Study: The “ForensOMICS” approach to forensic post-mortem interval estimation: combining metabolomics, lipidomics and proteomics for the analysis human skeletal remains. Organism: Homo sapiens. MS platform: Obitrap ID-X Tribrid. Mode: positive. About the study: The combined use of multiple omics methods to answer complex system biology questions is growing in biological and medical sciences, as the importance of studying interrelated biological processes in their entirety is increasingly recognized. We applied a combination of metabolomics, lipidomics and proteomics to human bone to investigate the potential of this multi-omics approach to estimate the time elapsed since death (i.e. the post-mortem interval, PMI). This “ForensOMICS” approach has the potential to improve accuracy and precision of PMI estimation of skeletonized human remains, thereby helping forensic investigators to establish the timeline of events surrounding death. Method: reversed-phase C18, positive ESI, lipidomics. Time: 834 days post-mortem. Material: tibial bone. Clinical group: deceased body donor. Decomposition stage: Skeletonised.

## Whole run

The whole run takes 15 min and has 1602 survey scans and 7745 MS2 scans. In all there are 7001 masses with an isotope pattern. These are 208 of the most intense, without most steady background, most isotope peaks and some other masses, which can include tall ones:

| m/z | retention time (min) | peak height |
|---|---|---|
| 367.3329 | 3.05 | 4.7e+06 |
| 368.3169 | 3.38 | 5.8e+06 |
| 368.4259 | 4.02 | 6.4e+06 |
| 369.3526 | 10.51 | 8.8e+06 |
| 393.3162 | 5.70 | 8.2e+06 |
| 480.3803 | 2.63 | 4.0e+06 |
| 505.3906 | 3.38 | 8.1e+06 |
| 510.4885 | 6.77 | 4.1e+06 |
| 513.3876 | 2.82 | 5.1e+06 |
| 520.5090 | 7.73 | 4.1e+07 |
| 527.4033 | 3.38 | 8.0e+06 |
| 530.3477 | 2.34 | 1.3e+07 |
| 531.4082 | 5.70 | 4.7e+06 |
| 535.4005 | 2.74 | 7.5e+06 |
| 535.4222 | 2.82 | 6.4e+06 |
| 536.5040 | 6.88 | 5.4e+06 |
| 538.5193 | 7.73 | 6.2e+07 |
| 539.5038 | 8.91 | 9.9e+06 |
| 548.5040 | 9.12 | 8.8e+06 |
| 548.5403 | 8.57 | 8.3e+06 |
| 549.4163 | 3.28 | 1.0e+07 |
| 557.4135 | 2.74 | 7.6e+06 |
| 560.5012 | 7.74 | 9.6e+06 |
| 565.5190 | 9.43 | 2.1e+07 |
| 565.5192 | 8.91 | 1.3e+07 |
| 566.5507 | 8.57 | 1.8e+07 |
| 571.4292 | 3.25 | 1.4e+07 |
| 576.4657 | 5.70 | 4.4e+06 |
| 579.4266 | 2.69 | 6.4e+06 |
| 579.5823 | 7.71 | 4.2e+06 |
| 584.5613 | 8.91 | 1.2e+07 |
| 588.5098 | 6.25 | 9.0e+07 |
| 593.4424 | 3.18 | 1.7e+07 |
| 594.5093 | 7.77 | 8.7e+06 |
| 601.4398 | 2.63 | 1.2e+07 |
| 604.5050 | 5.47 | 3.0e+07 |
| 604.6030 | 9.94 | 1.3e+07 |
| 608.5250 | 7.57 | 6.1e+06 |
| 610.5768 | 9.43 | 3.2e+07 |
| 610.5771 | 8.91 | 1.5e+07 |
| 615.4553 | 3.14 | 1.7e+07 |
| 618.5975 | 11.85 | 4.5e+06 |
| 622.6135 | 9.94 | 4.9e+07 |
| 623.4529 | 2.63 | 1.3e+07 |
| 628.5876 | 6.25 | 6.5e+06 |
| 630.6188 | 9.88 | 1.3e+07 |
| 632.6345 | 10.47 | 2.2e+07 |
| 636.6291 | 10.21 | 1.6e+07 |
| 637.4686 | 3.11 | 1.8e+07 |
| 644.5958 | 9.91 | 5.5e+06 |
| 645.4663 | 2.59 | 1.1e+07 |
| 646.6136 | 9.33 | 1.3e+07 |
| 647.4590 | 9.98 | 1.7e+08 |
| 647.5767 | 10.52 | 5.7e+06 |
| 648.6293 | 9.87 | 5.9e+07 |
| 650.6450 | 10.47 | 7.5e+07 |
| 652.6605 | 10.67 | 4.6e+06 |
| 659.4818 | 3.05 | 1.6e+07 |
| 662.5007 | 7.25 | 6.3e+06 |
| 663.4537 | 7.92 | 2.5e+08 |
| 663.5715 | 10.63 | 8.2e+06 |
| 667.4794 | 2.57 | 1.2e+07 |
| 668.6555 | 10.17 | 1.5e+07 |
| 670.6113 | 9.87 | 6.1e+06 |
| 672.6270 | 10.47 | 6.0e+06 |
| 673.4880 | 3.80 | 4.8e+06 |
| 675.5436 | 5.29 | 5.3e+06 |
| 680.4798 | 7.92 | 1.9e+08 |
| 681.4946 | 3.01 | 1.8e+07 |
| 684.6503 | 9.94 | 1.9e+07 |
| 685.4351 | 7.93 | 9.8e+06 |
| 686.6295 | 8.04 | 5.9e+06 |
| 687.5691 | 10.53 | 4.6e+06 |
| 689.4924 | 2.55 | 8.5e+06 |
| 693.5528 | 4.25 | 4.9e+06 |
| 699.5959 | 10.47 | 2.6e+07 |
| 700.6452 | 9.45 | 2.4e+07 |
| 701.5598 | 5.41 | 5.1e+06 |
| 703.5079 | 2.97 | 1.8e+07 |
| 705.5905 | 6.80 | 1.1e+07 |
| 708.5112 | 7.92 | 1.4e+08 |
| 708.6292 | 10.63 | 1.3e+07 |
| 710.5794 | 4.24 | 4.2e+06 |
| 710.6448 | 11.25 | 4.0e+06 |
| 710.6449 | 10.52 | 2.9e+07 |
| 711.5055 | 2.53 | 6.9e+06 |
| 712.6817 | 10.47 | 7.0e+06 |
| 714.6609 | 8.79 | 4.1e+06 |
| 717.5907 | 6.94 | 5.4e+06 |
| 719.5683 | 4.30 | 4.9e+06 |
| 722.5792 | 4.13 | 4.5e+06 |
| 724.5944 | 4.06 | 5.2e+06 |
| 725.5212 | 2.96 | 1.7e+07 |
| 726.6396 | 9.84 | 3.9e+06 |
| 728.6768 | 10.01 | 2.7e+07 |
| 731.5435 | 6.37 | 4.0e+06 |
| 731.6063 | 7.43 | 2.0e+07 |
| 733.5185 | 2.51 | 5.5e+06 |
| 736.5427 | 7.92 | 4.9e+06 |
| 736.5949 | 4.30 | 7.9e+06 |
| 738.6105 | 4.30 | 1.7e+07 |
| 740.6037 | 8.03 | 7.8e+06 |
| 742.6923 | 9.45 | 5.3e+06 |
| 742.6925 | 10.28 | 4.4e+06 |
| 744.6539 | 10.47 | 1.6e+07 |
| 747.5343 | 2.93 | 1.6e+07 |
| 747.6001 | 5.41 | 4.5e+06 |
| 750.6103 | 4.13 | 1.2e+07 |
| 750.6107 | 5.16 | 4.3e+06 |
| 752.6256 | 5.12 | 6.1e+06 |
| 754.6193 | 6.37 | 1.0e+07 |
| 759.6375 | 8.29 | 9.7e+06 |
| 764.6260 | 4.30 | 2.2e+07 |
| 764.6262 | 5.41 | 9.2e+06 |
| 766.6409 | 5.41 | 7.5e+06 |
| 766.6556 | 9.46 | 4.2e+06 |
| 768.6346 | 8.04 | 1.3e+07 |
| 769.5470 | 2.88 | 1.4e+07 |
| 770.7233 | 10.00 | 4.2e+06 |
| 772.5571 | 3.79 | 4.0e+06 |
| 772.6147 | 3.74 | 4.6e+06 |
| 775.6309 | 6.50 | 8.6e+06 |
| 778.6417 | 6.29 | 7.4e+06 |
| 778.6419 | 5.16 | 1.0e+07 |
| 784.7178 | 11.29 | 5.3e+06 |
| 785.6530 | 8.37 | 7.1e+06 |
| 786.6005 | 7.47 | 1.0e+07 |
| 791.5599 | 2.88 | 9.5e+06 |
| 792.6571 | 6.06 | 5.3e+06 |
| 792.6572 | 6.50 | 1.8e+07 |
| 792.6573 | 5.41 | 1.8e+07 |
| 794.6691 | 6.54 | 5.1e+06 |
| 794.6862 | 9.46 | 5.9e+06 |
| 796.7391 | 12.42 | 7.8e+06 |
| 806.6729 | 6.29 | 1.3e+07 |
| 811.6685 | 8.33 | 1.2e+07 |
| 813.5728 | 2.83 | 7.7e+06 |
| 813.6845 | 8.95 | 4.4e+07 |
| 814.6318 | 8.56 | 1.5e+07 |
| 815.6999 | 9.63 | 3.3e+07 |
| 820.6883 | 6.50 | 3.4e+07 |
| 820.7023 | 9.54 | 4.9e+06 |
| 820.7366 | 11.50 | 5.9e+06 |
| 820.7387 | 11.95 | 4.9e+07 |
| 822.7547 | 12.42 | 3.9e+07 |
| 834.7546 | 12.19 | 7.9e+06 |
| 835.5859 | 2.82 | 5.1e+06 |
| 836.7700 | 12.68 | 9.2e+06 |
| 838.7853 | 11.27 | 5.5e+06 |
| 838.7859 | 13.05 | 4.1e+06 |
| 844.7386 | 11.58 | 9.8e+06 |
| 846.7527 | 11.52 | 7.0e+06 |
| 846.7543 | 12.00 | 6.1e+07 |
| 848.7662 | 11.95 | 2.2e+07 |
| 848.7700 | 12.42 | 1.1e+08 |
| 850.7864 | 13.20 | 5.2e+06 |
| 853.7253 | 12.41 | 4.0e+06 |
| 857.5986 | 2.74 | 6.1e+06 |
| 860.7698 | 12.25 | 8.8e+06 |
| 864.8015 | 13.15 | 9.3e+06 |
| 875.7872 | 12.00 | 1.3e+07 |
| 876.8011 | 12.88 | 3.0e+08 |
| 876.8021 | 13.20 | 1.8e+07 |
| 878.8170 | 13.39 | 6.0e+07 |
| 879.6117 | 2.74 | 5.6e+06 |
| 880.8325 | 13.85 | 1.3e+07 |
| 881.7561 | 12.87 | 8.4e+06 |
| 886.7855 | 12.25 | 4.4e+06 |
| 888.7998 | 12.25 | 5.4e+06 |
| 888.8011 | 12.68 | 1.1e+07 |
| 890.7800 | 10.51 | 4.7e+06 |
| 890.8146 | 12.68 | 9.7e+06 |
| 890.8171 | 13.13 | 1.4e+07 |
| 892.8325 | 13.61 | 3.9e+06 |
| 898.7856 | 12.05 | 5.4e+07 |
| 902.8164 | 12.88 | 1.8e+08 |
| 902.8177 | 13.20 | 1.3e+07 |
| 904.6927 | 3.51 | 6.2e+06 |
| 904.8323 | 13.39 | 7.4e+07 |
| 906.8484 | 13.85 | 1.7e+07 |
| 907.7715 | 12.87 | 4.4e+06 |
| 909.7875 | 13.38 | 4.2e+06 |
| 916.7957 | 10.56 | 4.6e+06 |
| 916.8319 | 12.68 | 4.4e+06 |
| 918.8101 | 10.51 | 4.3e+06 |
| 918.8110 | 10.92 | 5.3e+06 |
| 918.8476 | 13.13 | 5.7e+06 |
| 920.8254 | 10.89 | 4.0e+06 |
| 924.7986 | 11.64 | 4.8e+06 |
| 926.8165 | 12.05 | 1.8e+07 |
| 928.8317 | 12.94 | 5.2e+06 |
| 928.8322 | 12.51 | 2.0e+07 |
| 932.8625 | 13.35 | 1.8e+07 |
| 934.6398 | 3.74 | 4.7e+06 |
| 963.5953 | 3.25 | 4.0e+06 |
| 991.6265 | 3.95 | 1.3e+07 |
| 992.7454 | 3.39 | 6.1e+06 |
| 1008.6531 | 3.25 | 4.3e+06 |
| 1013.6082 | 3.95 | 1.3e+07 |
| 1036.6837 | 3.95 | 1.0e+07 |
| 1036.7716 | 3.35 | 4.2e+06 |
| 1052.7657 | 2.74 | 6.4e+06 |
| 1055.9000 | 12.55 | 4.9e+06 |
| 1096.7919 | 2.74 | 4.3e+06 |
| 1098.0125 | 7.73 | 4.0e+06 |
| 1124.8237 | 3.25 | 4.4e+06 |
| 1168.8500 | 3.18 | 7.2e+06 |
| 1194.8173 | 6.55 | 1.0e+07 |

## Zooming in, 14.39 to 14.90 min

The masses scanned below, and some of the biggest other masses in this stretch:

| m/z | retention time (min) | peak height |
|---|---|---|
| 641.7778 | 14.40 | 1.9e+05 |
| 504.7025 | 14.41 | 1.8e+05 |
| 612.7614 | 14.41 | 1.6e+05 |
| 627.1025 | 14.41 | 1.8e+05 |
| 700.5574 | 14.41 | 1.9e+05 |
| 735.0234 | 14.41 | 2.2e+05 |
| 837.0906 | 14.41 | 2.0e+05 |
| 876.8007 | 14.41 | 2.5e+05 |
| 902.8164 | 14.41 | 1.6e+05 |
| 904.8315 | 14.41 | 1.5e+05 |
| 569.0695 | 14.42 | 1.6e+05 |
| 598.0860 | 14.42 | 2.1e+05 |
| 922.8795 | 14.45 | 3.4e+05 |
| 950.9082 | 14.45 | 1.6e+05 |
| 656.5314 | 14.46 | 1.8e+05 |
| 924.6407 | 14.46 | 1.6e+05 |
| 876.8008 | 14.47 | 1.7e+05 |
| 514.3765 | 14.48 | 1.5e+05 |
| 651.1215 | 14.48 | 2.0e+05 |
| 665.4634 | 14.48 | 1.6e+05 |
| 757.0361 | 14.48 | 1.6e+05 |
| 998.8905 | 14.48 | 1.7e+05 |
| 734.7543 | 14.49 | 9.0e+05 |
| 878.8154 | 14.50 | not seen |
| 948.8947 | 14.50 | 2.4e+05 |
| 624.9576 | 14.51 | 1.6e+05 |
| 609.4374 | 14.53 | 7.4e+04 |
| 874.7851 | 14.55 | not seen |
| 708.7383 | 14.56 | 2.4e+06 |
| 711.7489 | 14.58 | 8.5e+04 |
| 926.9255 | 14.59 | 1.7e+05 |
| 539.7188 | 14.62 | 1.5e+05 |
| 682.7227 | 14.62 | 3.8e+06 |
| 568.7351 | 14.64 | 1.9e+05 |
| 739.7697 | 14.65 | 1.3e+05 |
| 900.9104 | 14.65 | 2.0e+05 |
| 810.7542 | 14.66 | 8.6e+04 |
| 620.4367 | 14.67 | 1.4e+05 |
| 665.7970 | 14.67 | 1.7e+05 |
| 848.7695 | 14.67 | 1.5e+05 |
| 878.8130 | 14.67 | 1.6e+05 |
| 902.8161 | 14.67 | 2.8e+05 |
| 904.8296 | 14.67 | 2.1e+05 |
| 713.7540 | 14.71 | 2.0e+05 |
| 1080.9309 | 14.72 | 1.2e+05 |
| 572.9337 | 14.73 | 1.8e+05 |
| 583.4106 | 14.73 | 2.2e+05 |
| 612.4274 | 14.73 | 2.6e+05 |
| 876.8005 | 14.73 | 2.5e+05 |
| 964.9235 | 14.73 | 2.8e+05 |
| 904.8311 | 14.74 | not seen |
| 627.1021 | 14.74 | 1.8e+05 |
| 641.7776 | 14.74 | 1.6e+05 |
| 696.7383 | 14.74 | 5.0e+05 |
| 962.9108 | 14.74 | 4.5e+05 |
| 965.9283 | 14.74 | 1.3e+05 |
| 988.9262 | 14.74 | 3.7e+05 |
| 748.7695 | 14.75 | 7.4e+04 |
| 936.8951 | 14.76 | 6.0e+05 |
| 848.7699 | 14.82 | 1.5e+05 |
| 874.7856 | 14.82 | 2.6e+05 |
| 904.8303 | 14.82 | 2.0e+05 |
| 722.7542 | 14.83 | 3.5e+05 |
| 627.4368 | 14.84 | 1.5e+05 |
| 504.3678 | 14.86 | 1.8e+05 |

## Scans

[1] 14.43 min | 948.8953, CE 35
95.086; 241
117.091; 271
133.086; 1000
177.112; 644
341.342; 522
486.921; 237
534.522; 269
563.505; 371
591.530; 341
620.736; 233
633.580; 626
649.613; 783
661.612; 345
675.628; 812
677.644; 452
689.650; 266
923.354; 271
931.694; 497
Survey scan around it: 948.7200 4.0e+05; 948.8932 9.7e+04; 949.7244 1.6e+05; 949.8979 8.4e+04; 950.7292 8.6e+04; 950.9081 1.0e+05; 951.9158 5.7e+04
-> Composition C60H118NO6+; not identified further. (p = 1.00).
Peaks:
  95.086 C7H11+
  117.091 C6H13O2+
  341.342 C22H45O2+
  534.522 C35H68NO2+
  563.505 C36H67O4+
  633.580 C41H77O4+
  649.613 C42H81O4+
  661.612 C43H81O4+
  675.628 C44H83O4+
  677.644 C44H85O4+

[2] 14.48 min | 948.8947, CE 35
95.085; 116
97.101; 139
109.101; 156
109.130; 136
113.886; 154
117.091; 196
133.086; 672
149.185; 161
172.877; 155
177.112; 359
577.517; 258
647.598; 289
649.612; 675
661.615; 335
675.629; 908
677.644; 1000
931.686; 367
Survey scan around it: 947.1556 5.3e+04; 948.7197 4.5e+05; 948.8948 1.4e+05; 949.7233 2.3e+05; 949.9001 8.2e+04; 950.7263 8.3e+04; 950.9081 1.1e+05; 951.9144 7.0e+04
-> Ion C60H118NO6+, likely [M+NH4]+ of C60H114O6; structure open. (p = 0.96).
Peaks:
  95.085 C7H11+
  97.101 C7H13+
  109.101 C8H13+
  117.091 C6H13O2+
  577.517 C37H69O4+
  647.598 C42H79O4+
  649.612 C42H81O4+
  675.629 C44H83O4+
  677.644 C44H85O4+

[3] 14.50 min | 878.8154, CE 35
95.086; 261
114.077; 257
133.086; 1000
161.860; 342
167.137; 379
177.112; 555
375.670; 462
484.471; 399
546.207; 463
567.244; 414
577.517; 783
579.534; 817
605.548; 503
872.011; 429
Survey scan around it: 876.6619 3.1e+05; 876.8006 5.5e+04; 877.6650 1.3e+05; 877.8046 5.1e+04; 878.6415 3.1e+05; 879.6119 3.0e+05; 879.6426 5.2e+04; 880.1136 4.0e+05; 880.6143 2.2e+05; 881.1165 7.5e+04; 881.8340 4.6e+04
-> Composition C55H108NO6+; not identified further. (p = 0.97). Class: Glycerolipids.
Peaks:
  95.086 C7H11+
  484.471 C30H62NO3+
  577.517 C37H69O4+
  579.534 C37H71O4+
  605.548 C39H73O4+

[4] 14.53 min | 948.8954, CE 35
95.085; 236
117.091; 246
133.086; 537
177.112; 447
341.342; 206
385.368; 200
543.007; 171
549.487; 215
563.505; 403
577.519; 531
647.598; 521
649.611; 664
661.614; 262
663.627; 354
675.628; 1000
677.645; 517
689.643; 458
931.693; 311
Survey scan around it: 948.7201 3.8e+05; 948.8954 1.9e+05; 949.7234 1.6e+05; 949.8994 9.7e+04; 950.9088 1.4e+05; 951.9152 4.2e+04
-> Tentative composition C60H118NO6+.
Peaks:
  95.085 C7H11+
  117.091 C6H13O2+
  341.342 C22H45O2+
  385.368 C24H49O3+
  549.487 C35H65O4+
  577.519 C37H69O4+
  647.598 C42H79O4+
  649.611 C42H81O4+
  661.614 C43H81O4+
  663.627 C43H83O4+
  675.628 C44H83O4+
  677.645 C44H85O4+
  689.643 C45H85O4+

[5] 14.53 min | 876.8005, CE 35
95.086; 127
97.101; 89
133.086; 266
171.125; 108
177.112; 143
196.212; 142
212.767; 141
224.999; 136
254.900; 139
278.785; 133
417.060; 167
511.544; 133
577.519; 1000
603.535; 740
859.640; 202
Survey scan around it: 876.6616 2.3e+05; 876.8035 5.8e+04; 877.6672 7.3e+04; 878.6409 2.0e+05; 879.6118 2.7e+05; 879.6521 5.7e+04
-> Ion C55H106NO6+, likely [M+NH4]+ of C55H102O6; structure open. (p = 0.90). Class: Glycerolipids.
Peaks:
  95.086 C7H11+
  97.101 C7H13+
  511.544 C34H71O2+
  577.519 C37H69O4+
  603.535 C39H71O4+

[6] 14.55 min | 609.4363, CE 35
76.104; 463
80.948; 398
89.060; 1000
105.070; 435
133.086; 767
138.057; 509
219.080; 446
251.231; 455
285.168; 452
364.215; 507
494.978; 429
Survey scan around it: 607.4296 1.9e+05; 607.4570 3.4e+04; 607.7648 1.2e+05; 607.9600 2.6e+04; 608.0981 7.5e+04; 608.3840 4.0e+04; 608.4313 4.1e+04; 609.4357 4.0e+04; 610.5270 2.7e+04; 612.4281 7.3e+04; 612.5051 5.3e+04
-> Tentative composition C35H61O8+. (p = 0.53).
Peaks:
  105.070 C8H9+
  219.080 C16H11O+
  285.168 C15H25O5+

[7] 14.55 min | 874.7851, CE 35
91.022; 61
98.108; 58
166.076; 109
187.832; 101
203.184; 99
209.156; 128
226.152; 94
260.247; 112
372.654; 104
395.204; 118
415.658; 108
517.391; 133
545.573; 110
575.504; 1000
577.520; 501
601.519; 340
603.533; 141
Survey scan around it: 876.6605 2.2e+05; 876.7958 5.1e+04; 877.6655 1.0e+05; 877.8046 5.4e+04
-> [M+NH4]+ of TG 52:3, C55H100O6 (rule-based lipid annotation).
Peaks:
  575.504 C37H67O4+
  577.520 C37H69O4+
  601.519 C39H69O4+
  603.533 C39H71O4+

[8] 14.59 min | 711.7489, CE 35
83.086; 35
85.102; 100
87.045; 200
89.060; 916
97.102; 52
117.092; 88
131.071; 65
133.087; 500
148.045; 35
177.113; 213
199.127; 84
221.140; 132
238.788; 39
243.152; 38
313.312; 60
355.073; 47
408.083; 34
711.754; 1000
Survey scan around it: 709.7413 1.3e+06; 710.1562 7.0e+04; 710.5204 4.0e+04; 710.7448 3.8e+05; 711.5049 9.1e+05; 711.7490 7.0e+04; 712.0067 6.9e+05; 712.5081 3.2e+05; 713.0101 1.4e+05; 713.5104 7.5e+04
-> Small ions: 97.102 C7H13+, 89.060 C4H9O2+, 87.045 C4H7O2+, 85.102 C6H13+. Possible markers: 89.060 (polyethylene glycol unit). Formula: undetermined. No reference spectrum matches. The spectrum may be mixed.

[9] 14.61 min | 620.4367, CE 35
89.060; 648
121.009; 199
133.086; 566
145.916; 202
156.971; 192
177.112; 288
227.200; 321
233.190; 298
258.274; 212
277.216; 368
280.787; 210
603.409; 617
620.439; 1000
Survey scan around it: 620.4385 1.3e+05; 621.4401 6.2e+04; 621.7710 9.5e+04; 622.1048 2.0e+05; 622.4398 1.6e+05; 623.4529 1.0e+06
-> Ion C32H62NO10+, likely [M+NH4]+ of C32H58O10; structure open. (p = 0.93).
Candidates for C32H58O10 [M+NH4]+, with the chance of each:
  Igepal CA, CC(C)(C)CC(C)(C)c1ccc(OCCOCCOCCOCCOCCOCCOCCOCCOCCO)cc1, p=0.29
  CCCCCCCCc1ccc(OCCOCCOCCOCCOCCOCCOCCOCCOCCO)cc1, p=0.17
  CCCCCCCCc1ccccc1OCCOCCOCCOCCOCCOCCOCCOCCOCCO, p=0.03
  none of these, p=0.51
Peaks:
  89.060 C4H9O2+
  177.112 C8H17O4+
  227.200 C14H27O2+
  233.190 C16H25O+
  277.216 C18H29O2+
  603.409 C32H59O10+ (loss of NH3)
  620.439 C32H62NO10+ (precursor)

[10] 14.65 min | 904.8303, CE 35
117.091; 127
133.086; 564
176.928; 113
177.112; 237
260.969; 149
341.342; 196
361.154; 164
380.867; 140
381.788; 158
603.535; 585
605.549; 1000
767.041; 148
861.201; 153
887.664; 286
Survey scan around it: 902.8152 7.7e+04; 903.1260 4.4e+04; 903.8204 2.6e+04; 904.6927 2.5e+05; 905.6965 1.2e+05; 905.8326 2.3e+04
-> triacylglycerol; TG 54:2; C57H106O6; [M+NH4]+. Sum composition; the individual chains are not resolved.
Peaks:
  117.091 C6H13O2+
  341.342 C22H45O2+
  603.535 C39H71O4+
  605.549 C39H73O4+

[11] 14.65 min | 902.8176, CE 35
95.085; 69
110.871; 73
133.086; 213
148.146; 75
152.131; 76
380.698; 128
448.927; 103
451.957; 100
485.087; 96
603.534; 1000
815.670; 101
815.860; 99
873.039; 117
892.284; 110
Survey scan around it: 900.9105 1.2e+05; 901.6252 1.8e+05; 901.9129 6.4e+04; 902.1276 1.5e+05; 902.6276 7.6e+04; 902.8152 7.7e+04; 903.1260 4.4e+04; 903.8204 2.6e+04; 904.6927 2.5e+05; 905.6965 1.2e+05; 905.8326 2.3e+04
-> Tentative composition C57H108NO6+.
Peaks:
  95.085 C7H11+
  603.534 C39H71O4+

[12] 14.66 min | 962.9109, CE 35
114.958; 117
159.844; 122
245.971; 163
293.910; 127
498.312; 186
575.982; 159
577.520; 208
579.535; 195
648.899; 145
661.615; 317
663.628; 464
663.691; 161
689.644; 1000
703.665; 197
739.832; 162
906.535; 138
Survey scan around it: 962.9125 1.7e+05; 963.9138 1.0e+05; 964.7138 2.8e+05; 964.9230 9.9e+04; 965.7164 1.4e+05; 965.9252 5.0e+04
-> Lipid: TG 58:1 (C61H116O6, [M+NH4]+). Sum composition; the individual chains are not resolved.
Peaks:
  577.520 C37H69O4+
  579.535 C37H71O4+
  661.615 C43H81O4+
  663.628 C43H83O4+
  689.644 C45H85O4+

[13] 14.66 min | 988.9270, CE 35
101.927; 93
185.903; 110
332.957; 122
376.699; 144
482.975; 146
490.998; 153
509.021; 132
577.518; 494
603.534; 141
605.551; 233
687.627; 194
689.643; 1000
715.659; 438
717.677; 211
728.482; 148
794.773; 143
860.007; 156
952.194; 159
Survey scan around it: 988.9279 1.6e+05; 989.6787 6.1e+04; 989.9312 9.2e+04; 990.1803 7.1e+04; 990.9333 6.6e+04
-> Level 3: TG 60:2 | C63H118O6 | [M+NH4]+. Sum composition; the individual chains are not resolved.
Peaks:
  577.518 C37H69O4+
  603.534 C39H71O4+
  605.551 C39H73O4+
  687.627 C45H83O4+
  689.643 C45H85O4+
  715.659 C47H87O4+
  717.677 C47H89O4+

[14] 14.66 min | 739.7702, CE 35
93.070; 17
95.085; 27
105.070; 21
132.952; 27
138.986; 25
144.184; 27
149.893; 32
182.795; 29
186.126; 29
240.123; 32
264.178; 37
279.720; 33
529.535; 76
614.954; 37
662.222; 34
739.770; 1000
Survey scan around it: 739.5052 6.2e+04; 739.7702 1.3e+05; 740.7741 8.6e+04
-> Small ions: 105.070 C8H9+, 95.085 C7H11+, 93.070 C7H9+. Formula: undetermined. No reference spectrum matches.

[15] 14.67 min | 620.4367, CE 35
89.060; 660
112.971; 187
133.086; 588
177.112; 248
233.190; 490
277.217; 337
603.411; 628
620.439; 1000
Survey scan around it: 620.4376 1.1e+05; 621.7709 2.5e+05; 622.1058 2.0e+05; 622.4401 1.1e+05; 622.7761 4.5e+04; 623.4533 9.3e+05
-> Ion C32H62NO10+, likely [M+NH4]+ of C32H58O10; structure open. (p = 0.95).
Candidates for C32H58O10 [M+NH4]+, with the chance of each:
  Igepal CA, CC(C)(C)CC(C)(C)c1ccc(OCCOCCOCCOCCOCCOCCOCCOCCOCCO)cc1, p=0.29
  CCCCCCCCc1ccc(OCCOCCOCCOCCOCCOCCOCCOCCOCCO)cc1, p=0.17
  CCCCCCCCc1ccccc1OCCOCCOCCOCCOCCOCCOCCOCCOCCO, p=0.03
  none of these, p=0.51
Peaks:
  89.060 C4H9O2+
  177.112 C8H17O4+
  233.190 C16H25O+
  277.217 C18H29O2+
  603.411 C32H59O10+ (loss of NH3)
  620.439 C32H62NO10+ (precursor)

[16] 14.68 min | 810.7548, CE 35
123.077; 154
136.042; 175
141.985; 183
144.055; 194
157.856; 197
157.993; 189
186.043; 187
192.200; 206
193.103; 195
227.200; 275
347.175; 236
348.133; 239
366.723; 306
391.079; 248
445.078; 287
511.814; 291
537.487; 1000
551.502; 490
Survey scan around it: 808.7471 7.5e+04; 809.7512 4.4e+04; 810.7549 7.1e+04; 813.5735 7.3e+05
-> triacylglycerol; TG 47:0; C50H96O6; [M+NH4]+. Sum composition; the individual chains are not resolved.
Peaks:
  227.200 C14H27O2+
  537.487 C34H65O4+
  551.502 C35H67O4+

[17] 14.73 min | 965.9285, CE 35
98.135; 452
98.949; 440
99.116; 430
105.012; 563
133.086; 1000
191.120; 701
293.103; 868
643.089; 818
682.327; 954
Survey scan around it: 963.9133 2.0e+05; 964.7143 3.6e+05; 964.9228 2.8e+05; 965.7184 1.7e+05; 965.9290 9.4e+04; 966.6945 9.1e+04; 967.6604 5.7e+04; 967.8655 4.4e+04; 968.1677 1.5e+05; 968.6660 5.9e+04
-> Tentative composition C61H122NO6+. The selected precursor is its M+1 isotope peak. The spectrum may be mixed.

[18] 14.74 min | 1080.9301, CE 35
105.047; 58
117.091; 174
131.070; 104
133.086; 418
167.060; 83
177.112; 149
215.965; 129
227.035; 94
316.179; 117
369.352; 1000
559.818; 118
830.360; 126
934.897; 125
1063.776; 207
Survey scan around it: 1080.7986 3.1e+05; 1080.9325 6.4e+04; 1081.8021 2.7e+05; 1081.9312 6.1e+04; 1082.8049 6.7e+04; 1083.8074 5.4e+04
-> Small ions: 131.070 C6H11O3+, 117.091 C6H13O2+. Formula: undetermined. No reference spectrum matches. The spectrum may be mixed.

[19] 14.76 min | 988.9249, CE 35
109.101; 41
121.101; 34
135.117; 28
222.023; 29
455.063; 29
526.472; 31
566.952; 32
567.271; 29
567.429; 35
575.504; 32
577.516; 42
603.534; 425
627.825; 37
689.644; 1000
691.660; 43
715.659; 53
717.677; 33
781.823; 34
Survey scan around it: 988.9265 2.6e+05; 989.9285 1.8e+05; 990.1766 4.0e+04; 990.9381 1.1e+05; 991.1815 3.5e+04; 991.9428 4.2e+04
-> triacylglycerol; TG 60:2; C63H118O6; [M+NH4]+.
Peaks:
  109.101 C8H13+
  603.534 C39H71O4+
  689.644 C45H85O4+
  691.660 C45H87O4+
  715.659 C47H87O4+

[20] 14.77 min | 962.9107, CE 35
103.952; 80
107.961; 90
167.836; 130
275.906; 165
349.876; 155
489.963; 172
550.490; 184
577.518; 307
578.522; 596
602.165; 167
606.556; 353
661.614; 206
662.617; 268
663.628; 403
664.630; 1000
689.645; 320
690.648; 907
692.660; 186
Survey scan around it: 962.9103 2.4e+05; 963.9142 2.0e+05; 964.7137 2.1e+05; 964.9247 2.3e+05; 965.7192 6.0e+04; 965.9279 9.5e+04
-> Lipid: TG 58:1 (C61H116O6, [M+NH4]+).
Peaks:
  577.518 C37H69O4+
  661.614 C43H81O4+
  663.628 C43H83O4+
  689.645 C45H85O4+

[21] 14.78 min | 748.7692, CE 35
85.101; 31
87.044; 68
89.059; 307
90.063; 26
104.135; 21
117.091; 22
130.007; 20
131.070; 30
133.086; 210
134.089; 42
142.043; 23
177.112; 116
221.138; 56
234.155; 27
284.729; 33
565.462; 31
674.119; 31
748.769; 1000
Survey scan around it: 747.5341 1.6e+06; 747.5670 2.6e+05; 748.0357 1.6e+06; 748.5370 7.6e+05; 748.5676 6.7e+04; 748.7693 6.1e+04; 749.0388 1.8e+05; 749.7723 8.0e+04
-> Small ions: 131.070 C6H11O3+, 117.091 C6H13O2+, 89.059 C4H9O2+, 87.044 C4H7O2+, 85.101 C6H13+. Possible markers: 89.059 (polyethylene glycol unit). Formula: undetermined. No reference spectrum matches. The spectrum may be mixed.

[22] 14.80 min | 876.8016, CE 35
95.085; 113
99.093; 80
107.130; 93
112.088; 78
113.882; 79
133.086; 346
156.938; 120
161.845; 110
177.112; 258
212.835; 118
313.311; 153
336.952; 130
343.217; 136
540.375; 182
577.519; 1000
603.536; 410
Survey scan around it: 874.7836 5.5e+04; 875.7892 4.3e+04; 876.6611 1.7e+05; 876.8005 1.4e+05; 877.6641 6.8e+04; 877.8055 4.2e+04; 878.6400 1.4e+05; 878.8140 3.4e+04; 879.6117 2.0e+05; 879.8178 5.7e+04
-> Tentative composition C55H106NO6+.
Peaks:
  95.085 C7H11+
  313.311 C20H41O2+
  577.519 C37H69O4+
  603.536 C39H71O4+

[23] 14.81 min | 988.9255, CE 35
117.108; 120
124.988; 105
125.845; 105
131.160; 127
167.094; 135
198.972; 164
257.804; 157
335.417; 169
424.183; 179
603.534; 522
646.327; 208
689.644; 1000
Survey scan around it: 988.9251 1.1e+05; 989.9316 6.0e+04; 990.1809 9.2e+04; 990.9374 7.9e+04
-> Lipid: TG 60:2 (C63H118O6, [M+NH4]+).
Peaks:
  167.094 C9H13NO2+•
  603.534 C39H71O4+
  689.644 C45H85O4+

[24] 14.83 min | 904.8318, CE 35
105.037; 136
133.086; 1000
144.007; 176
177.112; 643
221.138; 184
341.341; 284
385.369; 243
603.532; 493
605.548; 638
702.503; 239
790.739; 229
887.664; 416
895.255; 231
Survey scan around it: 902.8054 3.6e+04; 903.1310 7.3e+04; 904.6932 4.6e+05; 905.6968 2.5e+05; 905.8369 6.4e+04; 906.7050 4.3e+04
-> triacylglycerol; TG 54:2; C57H106O6; [M+NH4]+.
Peaks:
  341.341 C22H45O2+
  385.369 C24H49O3+
  603.532 C39H71O4+
  605.548 C39H73O4+

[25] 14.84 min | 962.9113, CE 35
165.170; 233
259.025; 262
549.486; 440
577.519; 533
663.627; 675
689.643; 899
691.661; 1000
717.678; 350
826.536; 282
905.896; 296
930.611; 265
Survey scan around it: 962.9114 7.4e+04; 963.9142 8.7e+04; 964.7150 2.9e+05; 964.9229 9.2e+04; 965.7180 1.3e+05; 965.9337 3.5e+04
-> Composition C61H120NO6+; not identified further. (p = 0.99).
Peaks:
  549.486 C35H65O4+
  577.519 C37H69O4+
  663.627 C43H83O4+
  689.643 C45H85O4+
  691.661 C45H87O4+

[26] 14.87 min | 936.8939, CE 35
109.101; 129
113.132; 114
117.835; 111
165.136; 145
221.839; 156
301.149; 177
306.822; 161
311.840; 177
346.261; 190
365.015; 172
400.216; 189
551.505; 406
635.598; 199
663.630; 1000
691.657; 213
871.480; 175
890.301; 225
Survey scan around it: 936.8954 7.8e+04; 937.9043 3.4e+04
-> Lipid: TG 56:0 (C59H114O6, [M+NH4]+).
Peaks:
  109.101 C8H13+
  113.132 C8H17+
  551.505 C35H67O4+
  635.598 C41H79O4+
  663.630 C43H83O4+
  691.657 C45H87O4+

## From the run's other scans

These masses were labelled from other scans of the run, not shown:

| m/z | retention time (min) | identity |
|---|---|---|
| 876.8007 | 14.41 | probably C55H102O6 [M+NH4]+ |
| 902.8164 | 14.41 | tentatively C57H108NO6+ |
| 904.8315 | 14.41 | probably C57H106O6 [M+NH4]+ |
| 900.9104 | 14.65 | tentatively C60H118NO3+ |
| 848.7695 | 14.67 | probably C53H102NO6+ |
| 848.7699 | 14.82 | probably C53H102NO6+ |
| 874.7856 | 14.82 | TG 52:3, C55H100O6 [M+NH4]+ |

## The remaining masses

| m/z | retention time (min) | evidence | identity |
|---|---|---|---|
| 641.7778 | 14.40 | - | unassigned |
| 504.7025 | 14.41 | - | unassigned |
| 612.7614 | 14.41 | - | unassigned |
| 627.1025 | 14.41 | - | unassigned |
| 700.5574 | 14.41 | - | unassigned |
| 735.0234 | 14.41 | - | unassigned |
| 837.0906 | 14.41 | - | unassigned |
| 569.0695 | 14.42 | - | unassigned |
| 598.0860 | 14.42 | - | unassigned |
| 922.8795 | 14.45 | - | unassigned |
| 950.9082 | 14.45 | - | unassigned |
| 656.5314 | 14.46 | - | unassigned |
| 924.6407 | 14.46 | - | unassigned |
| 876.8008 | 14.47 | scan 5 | probably C55H102O6 [M+NH4]+ |
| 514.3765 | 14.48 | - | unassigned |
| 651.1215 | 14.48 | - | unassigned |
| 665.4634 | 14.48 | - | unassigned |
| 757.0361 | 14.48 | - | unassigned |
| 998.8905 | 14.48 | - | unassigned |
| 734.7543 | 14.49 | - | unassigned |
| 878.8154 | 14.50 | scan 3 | C55H108NO6+ (not in the survey scan, so doubtful) |
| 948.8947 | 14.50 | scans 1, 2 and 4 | probably C60H114O6 [M+NH4]+ |
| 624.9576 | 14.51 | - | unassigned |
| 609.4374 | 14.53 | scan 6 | tentatively C35H61O8+ |
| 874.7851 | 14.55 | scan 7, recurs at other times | TG 52:3, C55H100O6 [M+NH4]+ (not in the survey scan, so doubtful) (perhaps background, or a peak's tail) |
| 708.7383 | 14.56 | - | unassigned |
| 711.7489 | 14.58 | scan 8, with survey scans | probably an isotope peak of 708.7383 |
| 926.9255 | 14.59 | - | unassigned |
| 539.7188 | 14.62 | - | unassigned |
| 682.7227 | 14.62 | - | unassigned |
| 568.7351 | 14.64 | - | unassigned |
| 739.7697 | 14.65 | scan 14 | unassigned |
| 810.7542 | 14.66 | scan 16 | TG 47:0, C50H96O6 [M+NH4]+ |
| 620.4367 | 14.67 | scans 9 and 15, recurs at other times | probably C32H58O10 [M+NH4]+ (perhaps background, or a peak's tail) |
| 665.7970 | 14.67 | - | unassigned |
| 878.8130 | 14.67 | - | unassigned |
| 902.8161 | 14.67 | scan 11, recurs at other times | tentatively C57H108NO6+ (perhaps background, or a peak's tail) |
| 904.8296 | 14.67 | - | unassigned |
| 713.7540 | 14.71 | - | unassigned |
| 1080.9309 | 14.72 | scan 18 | unassigned |
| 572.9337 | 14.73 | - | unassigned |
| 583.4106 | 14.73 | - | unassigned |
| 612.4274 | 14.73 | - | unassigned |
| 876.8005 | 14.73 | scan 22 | tentatively C55H106NO6+ |
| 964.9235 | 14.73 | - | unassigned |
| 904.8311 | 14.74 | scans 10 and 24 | TG 54:2, C57H106O6 [M+NH4]+ (not in the survey scan, so doubtful) |
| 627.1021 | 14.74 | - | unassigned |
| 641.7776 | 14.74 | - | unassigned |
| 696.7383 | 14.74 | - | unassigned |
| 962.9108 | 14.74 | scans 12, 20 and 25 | TG 58:1, C61H116O6 [M+NH4]+ |
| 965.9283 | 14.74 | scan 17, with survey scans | probably an isotope peak of 964.9235 |
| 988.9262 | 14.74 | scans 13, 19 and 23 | TG 60:2, C63H118O6 [M+NH4]+ |
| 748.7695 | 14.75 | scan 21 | unassigned |
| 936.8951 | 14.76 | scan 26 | TG 56:0, C59H114O6 [M+NH4]+ |
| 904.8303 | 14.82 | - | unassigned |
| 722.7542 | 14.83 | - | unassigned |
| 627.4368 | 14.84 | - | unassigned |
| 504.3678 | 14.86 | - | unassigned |